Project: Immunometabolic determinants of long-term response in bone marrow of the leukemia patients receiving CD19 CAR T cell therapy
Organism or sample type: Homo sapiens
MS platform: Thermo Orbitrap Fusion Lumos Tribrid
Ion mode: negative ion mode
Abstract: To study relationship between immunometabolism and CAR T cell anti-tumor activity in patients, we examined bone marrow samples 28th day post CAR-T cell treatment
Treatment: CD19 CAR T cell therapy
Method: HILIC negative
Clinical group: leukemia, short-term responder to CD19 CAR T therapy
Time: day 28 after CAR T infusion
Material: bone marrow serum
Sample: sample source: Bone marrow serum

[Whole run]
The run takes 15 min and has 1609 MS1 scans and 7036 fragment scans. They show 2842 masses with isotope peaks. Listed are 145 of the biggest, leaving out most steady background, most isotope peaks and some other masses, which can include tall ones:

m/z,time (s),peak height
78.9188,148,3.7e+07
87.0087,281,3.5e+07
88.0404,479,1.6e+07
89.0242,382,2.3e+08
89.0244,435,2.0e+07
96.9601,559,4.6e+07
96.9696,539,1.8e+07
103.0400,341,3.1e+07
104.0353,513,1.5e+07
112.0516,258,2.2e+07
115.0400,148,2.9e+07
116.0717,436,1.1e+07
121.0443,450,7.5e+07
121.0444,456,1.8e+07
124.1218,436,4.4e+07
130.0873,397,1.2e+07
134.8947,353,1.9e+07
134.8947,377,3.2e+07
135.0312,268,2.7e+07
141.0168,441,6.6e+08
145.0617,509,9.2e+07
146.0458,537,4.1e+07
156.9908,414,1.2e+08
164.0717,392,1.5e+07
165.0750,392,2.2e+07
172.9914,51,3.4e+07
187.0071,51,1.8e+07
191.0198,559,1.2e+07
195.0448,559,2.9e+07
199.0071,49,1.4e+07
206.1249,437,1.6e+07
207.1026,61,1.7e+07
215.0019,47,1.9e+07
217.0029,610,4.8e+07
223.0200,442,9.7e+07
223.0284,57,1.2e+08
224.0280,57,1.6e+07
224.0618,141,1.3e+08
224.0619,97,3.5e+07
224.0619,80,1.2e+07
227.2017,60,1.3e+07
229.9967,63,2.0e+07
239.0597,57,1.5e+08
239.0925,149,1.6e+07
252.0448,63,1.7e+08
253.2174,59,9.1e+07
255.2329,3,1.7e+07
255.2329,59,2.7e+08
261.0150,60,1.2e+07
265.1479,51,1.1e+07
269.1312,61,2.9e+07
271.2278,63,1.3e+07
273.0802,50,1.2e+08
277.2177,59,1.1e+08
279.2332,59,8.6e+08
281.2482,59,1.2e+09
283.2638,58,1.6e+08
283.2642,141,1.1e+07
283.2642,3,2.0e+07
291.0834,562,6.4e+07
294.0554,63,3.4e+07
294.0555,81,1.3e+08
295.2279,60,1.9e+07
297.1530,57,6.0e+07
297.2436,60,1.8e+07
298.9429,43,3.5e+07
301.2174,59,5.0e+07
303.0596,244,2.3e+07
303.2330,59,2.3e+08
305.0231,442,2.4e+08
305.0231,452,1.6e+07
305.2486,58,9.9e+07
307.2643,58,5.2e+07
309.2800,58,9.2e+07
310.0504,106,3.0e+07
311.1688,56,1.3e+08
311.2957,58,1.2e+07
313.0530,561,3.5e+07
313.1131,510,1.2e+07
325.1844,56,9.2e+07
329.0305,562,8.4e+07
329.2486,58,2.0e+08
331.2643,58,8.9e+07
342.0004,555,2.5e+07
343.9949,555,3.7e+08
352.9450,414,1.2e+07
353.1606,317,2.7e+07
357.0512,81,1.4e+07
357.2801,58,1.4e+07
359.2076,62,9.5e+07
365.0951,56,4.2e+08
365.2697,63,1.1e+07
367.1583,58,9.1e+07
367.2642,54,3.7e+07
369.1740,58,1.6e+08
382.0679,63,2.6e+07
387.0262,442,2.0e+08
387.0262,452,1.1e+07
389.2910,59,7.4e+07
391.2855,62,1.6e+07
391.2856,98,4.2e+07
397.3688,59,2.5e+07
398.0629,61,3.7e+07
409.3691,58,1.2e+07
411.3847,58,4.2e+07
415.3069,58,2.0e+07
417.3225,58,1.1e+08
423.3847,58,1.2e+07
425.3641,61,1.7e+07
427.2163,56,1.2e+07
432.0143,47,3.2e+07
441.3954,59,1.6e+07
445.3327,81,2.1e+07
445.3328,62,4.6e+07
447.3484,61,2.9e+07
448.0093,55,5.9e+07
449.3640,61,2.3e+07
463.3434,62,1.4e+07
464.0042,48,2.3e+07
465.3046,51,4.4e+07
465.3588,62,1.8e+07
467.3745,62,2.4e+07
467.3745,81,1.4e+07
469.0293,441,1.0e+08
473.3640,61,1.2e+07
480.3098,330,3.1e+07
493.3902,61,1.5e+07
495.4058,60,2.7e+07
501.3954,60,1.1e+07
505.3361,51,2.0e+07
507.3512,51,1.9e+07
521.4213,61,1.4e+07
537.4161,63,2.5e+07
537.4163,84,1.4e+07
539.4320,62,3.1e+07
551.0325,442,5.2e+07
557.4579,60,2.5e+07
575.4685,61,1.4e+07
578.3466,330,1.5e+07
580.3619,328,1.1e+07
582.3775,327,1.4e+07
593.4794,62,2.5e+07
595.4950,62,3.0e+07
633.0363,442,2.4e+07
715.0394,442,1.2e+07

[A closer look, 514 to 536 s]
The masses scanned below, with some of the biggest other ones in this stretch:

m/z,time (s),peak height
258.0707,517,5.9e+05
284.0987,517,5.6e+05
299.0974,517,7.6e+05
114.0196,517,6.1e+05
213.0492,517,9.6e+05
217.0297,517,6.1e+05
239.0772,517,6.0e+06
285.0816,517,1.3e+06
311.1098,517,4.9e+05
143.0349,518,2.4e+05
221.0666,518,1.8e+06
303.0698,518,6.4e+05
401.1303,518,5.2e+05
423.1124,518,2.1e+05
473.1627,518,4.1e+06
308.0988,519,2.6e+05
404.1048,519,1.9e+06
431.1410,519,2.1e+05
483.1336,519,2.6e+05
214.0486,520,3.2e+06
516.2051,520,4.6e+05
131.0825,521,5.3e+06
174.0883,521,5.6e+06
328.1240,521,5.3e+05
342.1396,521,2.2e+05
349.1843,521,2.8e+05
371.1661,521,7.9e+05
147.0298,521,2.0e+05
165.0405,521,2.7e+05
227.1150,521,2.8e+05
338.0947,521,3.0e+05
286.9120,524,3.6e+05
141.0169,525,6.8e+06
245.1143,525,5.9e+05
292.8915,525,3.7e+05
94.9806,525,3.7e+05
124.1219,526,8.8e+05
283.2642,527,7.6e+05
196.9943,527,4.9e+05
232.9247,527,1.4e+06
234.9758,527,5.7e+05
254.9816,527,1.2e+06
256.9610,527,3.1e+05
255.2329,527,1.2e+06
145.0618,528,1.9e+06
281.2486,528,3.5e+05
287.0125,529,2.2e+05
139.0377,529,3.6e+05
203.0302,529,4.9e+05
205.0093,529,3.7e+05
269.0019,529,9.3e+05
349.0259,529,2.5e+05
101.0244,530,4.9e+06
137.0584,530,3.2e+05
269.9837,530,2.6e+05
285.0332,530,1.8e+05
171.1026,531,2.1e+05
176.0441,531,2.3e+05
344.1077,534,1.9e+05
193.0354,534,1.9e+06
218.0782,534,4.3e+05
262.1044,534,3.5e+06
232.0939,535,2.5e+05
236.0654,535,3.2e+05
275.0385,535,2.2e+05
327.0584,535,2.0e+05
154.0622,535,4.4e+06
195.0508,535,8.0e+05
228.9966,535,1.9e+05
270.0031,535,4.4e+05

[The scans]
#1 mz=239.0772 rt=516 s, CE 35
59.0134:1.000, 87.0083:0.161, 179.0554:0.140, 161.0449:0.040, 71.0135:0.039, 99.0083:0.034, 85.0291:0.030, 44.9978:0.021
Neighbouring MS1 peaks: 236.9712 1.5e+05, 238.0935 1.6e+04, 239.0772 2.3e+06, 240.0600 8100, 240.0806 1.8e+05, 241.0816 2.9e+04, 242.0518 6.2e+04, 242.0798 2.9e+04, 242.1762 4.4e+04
Losses from the precursor: C2H4O2 to 179.0554, C6H12O6 to 59.0134. Assigned ions: 179.0554 C6H11O6-, 87.0083 C3H3O3-, 59.0134 C2H3O2-. [M+CH3COO]- of C6H12O6; probably myo-Inositol, OC1C(O)C(O)C(O)C(O)C1O or a near isomer. Estimated probability 0.71. Likely class: Organooxygen compounds.

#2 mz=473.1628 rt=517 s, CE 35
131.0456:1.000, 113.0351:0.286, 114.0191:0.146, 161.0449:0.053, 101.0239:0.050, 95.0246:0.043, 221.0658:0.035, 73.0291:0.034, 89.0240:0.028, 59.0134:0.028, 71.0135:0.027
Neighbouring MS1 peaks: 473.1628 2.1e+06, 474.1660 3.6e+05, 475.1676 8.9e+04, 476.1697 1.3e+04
By mass alone: 161.0449 C6H9O5-, 114.0191 C4H4NO3-, 113.0351 C4H5N2O2-.

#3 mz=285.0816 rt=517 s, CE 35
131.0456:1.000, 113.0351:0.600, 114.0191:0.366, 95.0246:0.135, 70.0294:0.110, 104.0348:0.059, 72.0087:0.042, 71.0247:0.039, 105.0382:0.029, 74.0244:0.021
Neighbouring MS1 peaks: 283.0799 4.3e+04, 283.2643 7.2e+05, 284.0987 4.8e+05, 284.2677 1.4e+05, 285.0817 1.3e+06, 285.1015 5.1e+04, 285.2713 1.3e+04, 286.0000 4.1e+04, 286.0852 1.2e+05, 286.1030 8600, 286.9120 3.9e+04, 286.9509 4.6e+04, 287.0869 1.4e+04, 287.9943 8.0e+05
Ion formula probably C10H13N4O6-. Estimated probability 0.76.

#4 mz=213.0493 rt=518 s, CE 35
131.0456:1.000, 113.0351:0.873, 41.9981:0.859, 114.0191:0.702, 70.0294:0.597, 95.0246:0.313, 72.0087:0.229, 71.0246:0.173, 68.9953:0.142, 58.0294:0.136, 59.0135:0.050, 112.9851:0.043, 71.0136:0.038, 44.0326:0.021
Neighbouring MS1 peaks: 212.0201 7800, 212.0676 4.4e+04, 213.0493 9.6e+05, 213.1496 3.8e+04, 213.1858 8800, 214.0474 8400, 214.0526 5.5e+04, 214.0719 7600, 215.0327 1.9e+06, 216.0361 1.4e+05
Likely formula C5H10N2O3 ([M-H+HCOONa]-, ion C6H10N2NaO5-). Another ion of the same compound would help confirm this. Estimated probability 0.89.

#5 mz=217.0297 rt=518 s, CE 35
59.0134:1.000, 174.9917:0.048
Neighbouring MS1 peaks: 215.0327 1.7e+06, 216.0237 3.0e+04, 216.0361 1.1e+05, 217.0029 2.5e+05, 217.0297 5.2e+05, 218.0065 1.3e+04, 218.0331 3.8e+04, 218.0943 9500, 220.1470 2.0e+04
Likely formula C5H13O7P ([M-H]-, ion C5H12O7P-). The selected precursor is its M+2 isotope peak. Estimated probability 0.80.

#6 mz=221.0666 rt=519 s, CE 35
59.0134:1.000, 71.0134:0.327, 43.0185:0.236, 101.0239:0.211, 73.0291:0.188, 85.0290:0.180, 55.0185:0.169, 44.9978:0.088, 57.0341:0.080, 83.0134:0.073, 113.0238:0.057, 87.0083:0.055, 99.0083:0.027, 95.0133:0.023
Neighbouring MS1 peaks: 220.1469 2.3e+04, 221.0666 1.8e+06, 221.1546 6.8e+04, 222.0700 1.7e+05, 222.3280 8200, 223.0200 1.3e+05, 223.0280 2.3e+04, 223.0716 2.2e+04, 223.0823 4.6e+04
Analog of 2,3,4,5-tetrahydroxy-6-oxohexanoic acid (O=CC(O)C(O)C(O)C(O)C(=O)O); mass difference +28.0313, +C2H4. So [M-H]- of C8H14O7.

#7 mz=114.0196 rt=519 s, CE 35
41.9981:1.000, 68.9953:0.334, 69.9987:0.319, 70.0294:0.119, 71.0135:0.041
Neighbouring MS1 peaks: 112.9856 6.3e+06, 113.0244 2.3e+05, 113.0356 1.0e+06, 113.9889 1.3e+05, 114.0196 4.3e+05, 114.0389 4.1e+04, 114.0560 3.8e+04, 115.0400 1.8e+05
Comes out with scan 4, which has this ion among its fragments, so it may be a piece broken off in the ion source. Without that clue: Likely formula C4H5NO3 ([M-H]-, ion C4H4NO3-). Estimated probability 0.99.
Structure candidates for C4H5NO3 [M-H]-, most likely first: 15% 4-oxoazetidine-2-carboxylic acid, O=C1CC(C(=O)O)N1; 85% something else

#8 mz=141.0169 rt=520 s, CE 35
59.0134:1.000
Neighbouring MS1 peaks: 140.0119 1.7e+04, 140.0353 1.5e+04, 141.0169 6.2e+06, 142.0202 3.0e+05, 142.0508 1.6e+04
The ion is C4H6NaO4-. Another ion of the same compound would help confirm this. Estimated probability 0.93.

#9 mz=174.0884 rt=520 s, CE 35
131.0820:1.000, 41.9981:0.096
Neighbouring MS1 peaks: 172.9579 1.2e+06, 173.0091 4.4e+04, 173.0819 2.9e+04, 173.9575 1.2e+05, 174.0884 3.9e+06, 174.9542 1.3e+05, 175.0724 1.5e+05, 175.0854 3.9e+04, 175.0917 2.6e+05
Losses from the precursor: HNCO to 131.0820. Likely Citrulline, NC(=O)NCCCC(N)C(=O)O (C6H13N3O3, [M-H]-). Estimated probability 0.85.
Structure candidates for C6H13N3O3 [M-H]-, most likely first: 85% Citrulline, NC(=O)NCCCC(N)C(=O)O; 15% something else

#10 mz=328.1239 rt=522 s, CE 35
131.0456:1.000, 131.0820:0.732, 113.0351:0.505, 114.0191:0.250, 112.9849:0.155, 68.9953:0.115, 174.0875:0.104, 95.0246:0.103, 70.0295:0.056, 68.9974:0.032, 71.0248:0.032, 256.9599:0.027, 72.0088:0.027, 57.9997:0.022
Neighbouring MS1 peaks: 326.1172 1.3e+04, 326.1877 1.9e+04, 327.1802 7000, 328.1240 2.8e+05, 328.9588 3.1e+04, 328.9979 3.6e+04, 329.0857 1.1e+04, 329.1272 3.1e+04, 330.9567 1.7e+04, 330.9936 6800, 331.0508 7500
By mass alone: 174.0875 C6H12N3O3-, 131.0820 C5H11N2O2-, 114.0191 C4H4NO3-, 113.0351 C4H5N2O2-, 95.0246 C4H3N2O-.

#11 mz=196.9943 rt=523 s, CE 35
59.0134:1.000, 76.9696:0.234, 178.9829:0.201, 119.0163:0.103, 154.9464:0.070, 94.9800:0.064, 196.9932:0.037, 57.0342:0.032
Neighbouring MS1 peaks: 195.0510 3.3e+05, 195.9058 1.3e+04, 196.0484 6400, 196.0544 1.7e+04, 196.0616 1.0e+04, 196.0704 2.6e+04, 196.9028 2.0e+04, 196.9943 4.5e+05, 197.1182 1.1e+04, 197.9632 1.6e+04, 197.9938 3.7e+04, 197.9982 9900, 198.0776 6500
Losses from the precursor: H2O to 178.9829. Formula candidates: C5H9O4S2- 0.72. Top candidate: [M-H]- of C5H10O4S2.

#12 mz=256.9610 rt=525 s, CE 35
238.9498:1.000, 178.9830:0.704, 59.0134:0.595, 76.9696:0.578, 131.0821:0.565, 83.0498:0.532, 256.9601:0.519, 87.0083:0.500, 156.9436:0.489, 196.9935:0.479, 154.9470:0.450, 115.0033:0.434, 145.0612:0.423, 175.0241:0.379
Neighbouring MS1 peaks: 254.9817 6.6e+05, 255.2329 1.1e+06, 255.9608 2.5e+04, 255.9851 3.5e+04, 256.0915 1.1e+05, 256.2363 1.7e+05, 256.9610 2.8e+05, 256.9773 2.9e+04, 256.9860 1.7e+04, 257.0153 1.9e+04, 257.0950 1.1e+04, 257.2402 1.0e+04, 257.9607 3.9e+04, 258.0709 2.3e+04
Likely inorganic or metal-containing ion. A better scan would help confirm this. Estimated probability 0.78. The spectrum may be mixed.

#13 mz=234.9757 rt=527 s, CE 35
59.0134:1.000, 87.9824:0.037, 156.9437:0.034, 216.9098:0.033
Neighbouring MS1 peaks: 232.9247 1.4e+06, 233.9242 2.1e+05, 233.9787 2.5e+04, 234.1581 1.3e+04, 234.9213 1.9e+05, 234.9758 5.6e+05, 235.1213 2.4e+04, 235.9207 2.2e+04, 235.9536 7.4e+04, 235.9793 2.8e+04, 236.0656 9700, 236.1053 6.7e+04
By mass alone: 59.0134 C2H3O2-. Formula candidates: C6H4ClN2O6- 0.21.

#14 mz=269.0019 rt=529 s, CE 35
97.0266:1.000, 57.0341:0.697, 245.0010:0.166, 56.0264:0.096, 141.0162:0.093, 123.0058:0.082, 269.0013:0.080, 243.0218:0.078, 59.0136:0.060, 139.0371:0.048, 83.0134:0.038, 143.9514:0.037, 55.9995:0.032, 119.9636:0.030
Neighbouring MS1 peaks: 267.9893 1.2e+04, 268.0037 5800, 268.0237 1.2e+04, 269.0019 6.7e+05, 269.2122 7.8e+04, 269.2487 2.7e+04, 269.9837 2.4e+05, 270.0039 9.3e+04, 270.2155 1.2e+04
By mass alone: 59.0136 C2H3O2-, 57.0341 C3H5O-.

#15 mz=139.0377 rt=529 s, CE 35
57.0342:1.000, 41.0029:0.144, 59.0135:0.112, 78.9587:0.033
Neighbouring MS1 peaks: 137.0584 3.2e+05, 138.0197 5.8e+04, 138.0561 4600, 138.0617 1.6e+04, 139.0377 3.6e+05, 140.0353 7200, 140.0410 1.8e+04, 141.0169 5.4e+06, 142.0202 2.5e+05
Formula candidates: C5H6F3O- 0.75. Top candidate: [M-H]- of C5H7F3O. Assuming C5H6F3O-: assigned product ions: 57.0342 C3H5O-, 41.0029 C2HO-.

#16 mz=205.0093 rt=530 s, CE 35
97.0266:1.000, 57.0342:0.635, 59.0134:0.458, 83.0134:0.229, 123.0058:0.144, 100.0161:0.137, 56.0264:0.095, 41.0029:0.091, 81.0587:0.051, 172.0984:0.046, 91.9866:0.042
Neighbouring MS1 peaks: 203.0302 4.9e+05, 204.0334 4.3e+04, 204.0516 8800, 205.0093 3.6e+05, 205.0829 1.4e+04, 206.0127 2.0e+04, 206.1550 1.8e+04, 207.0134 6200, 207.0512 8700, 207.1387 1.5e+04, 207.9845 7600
Unknown.

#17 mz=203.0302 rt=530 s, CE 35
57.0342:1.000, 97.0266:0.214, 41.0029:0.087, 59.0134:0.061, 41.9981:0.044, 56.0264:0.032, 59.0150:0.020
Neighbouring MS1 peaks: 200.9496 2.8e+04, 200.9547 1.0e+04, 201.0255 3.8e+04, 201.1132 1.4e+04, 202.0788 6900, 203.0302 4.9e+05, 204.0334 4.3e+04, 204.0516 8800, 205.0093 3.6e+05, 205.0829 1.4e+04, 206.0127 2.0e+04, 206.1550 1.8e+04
By mass alone: 59.0134 C2H3O2-, 57.0342 C3H5O-, 41.0029 C2HO-. Formula candidates: C8H12O2PS- 0.28.

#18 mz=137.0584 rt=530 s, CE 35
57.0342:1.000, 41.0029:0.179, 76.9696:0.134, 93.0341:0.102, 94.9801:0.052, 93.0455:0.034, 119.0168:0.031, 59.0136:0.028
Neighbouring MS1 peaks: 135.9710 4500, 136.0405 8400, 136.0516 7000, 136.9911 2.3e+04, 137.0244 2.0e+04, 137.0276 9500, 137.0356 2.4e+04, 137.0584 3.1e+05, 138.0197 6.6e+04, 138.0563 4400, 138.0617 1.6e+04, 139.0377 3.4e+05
By mass alone: 93.0341 C6H5O-, 57.0342 C3H5O-, 41.0029 C2HO-.

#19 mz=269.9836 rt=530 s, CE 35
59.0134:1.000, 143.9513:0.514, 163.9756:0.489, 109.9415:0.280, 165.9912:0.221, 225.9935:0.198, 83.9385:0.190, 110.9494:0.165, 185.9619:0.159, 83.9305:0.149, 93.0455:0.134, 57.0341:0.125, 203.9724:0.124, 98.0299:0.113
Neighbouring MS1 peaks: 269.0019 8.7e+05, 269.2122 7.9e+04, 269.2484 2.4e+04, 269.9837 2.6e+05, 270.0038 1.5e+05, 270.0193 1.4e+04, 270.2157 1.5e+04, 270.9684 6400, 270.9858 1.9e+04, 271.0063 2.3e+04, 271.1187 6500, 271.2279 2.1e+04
Losses from the precursor: CO2 to 225.9935. By mass alone: 59.0134 C2H3O2-, 57.0341 C3H5O-.

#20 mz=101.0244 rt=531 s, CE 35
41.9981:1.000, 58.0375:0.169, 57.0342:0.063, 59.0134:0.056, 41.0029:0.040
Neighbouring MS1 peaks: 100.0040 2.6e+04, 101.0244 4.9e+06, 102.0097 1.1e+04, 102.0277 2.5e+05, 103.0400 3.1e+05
Peaks explained: 59.0134 C2H3O2-, 57.0342 C3H5O-. The ion is C4H5O3-. Much of the strong signal is not assigned to this ion.

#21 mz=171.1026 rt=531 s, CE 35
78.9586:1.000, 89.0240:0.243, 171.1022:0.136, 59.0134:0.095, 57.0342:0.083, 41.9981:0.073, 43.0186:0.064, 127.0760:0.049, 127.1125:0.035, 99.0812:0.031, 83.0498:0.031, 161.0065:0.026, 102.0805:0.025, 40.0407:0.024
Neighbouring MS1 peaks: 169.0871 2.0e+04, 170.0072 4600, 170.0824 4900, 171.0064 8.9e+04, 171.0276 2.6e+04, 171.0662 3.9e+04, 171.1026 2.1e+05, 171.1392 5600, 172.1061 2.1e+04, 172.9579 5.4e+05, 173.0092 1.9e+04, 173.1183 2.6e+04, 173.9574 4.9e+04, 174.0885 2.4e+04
Assigned product ions: 127.0760 C7H11O2-, 89.0240 C3H5O3-, 59.0134 C2H3O2-, 57.0342 C3H5O-, 43.0186 C2H3O-. The ion is C9H15O3-. Much of the strong signal is not assigned to this ion.

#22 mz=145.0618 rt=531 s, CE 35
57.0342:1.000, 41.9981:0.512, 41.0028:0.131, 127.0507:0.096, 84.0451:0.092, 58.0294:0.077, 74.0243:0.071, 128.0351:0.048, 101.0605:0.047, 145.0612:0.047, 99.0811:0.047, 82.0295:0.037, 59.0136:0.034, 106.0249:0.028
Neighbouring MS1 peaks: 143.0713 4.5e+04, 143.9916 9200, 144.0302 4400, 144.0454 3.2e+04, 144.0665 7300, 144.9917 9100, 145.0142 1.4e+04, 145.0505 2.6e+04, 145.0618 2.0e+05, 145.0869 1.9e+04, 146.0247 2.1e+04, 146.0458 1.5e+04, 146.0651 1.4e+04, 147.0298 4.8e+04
Fragment formulas: 57.0342 C3H5O-, 41.9981 CNO-, 41.0028 C2HO-. [M-H]- of C5H10N2O3; best candidate, uncertain: Glutamine, NC(=O)CCC(N)C(=O)O. Estimated probability 0.66. Likely class: Carboxylic acids and derivatives.
Structure candidates for C5H10N2O3 [M-H]-, most likely first: 66% Glutamine, NC(=O)CCC(N)C(=O)O; 6% 2-acetamido-3-aminopropanoic acid, CC(=O)NC(CN)C(=O)O; 3% 2,2-diamino-4-oxopentanoic acid, CC(=O)CC(N)(N)C(=O)O; 3% CC(O)(CC(N)=O)C(N)=O (in silico); 22% something else

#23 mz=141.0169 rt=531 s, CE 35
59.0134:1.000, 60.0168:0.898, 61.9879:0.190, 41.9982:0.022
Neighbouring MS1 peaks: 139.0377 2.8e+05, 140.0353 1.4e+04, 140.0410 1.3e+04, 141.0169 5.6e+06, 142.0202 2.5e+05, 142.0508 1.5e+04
Ion formula probably C4H6NaO4-. Another ion of the same compound would help confirm this. Much of the strong signal is not assigned to this ion.

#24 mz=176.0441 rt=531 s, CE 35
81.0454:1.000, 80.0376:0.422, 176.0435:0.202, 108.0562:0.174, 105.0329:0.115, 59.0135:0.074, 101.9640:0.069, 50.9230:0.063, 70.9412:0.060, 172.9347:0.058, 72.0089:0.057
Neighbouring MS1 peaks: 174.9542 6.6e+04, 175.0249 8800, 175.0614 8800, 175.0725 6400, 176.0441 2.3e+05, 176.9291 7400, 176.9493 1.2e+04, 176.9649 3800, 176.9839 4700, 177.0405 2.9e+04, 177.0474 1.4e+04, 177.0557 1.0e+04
Likely histidine, NC(Cc1c[nH]cn1)C(=O)O (C6H9N3O2, [M+Na-2H]-). Another ion of the same compound would help confirm this. Estimated probability 0.84.

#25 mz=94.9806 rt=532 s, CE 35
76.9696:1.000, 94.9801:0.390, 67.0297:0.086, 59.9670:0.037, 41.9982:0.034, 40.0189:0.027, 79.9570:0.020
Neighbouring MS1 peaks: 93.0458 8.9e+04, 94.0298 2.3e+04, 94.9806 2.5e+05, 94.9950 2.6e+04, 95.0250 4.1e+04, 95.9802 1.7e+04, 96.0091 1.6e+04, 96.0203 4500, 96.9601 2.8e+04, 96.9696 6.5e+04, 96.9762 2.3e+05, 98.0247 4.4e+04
Likely inorganic or metal-containing ion. Estimated probability 0.80.

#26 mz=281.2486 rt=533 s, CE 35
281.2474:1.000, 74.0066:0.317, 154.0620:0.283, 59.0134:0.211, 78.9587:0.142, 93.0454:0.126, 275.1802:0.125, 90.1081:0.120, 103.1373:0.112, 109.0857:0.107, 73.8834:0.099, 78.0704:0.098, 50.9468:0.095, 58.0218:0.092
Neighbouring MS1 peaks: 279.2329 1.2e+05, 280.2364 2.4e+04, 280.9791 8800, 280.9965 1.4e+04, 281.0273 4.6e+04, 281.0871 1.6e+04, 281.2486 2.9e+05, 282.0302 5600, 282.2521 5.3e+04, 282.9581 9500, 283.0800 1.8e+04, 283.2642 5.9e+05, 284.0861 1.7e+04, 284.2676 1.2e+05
Ion formula probably C18H33O2-. A better scan would help confirm this. Much of the strong signal is not assigned to this ion.

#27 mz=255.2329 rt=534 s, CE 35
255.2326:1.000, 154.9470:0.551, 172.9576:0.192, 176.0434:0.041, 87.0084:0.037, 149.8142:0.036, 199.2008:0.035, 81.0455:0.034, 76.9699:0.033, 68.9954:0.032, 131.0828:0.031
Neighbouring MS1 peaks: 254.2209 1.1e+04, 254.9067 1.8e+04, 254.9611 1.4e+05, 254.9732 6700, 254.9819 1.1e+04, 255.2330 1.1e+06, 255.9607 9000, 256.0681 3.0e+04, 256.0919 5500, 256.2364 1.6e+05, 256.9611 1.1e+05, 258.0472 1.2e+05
The ion is C16H31O2-.

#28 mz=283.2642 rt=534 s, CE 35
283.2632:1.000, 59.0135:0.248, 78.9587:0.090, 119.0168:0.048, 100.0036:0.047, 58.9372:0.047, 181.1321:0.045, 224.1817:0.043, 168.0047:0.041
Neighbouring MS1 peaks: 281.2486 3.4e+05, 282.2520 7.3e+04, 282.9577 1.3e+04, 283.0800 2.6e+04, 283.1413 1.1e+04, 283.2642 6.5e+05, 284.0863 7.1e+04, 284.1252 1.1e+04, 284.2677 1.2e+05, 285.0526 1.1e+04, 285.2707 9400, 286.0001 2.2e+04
Likely formula C18H36O2 ([M-H]-, ion C18H35O2-).

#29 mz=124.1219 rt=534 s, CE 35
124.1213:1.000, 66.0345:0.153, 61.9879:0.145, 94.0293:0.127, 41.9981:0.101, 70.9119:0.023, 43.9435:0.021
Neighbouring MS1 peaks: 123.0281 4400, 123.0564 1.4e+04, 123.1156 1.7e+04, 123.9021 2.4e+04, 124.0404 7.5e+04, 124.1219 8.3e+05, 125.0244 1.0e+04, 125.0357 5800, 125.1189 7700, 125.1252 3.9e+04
No confident match or formula.

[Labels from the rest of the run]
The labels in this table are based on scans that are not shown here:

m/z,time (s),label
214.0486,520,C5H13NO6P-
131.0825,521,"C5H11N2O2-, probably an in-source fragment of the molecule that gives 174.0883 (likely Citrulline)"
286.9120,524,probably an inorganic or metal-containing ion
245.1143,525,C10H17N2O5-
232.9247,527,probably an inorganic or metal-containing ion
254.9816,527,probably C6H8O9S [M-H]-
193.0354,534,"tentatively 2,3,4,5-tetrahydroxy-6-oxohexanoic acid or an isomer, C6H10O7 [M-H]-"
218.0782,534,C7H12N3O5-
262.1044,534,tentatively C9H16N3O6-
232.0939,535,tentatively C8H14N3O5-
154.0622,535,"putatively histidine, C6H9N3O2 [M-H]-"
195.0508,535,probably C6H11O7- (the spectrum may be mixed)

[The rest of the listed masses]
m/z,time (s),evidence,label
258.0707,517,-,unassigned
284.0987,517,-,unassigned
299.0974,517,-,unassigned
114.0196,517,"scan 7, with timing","C4H4NO3-, probably an in-source fragment of the molecule that gives 213.0492 (C5H10N2O3)"
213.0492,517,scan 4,probably C5H10N2O3 [M-H+HCOONa]-
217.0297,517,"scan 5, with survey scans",probably an isotope peak of 215.0327
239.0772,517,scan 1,"likely myo-Inositol or an isomer, C6H12O6 [M+CH3COO]-"
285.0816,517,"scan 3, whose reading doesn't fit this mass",unassigned
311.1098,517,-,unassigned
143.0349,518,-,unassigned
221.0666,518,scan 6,probably C8H14O7 [M-H]-
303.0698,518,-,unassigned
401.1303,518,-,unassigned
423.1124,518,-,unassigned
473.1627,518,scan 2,unassigned
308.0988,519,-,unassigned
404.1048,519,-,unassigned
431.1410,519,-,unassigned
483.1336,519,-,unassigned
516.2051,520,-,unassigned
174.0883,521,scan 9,"likely Citrulline, C6H13N3O3 [M-H]-"
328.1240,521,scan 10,unassigned
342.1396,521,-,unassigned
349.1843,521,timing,probably [2M-H]- of the molecule that gives 174.0883 (likely Citrulline)
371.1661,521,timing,probably [2M+Na-2H]- of the molecule that gives 174.0883 (likely Citrulline)
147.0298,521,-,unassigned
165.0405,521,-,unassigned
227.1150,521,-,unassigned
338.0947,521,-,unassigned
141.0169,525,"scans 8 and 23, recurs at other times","probably C4H6NaO4- (perhaps background, or a peak's tail)"
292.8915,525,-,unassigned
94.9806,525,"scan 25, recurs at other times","probably an inorganic or metal-containing ion (perhaps background, or a peak's tail)"
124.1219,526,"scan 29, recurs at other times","unassigned (perhaps background, or a peak's tail)"
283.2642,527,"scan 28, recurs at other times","probably C18H36O2 [M-H]- (perhaps background, or a peak's tail)"
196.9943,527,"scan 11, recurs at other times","unassigned (perhaps background, or a peak's tail)"
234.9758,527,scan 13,unassigned
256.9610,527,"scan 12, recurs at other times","probably an inorganic or metal-containing ion (perhaps background, or a peak's tail)"
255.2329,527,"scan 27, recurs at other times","probably C16H31O2- (perhaps background, or a peak's tail)"
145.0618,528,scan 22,"tentatively Glutamine, C5H10N2O3 [M-H]-"
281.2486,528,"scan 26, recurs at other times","tentatively C18H33O2- (the spectrum may be mixed) (perhaps background, or a peak's tail)"
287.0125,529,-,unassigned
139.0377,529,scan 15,unassigned
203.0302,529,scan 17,unassigned
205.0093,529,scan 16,unassigned
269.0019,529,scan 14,unassigned
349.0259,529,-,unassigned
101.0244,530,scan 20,probably C4H5O3- (the spectrum may be mixed)
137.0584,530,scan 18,unassigned
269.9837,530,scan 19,unassigned
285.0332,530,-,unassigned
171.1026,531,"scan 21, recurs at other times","probably C9H15O3- (the spectrum may be mixed) (perhaps background, or a peak's tail)"
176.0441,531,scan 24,"likely histidine, C6H9N3O2 [M+Na-2H]-"
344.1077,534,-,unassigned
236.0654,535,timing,probably [M-H+CH3COONa]- of the molecule that gives 154.0622 (putatively histidine)
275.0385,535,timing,"probably [M-H+CH3COONa]- of the molecule that gives 193.0354 (tentatively 2,3,4,5-tetrahydroxy-6-oxohexanoic acid or an isomer)"
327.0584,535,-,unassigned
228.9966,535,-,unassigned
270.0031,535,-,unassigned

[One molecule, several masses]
- At 517 s, 2 masses probably come from one molecule, C5H10N2O3: 213.0492 [M-H+HCOONa]- and 114.0196 fragment.
- At 521 s, 4 masses probably come from one molecule, likely Citrulline (C6H13N3O3): 174.0883 [M-H]-, 349.1843 [2M-H]-, 371.1661 [2M+Na-2H]- and 131.0825 fragment.
- At 534 s, 2 masses probably come from one molecule, tentatively 2,3,4,5-tetrahydroxy-6-oxohexanoic acid or an isomer (C6H10O7): 193.0354 [M-H]- and 275.0385 [M-H+CH3COONa]-.
- At 535 s, 2 masses probably come from one molecule, putatively histidine (C6H9N3O2): 154.0622 [M-H]- and 236.0654 [M-H+CH3COONa]-.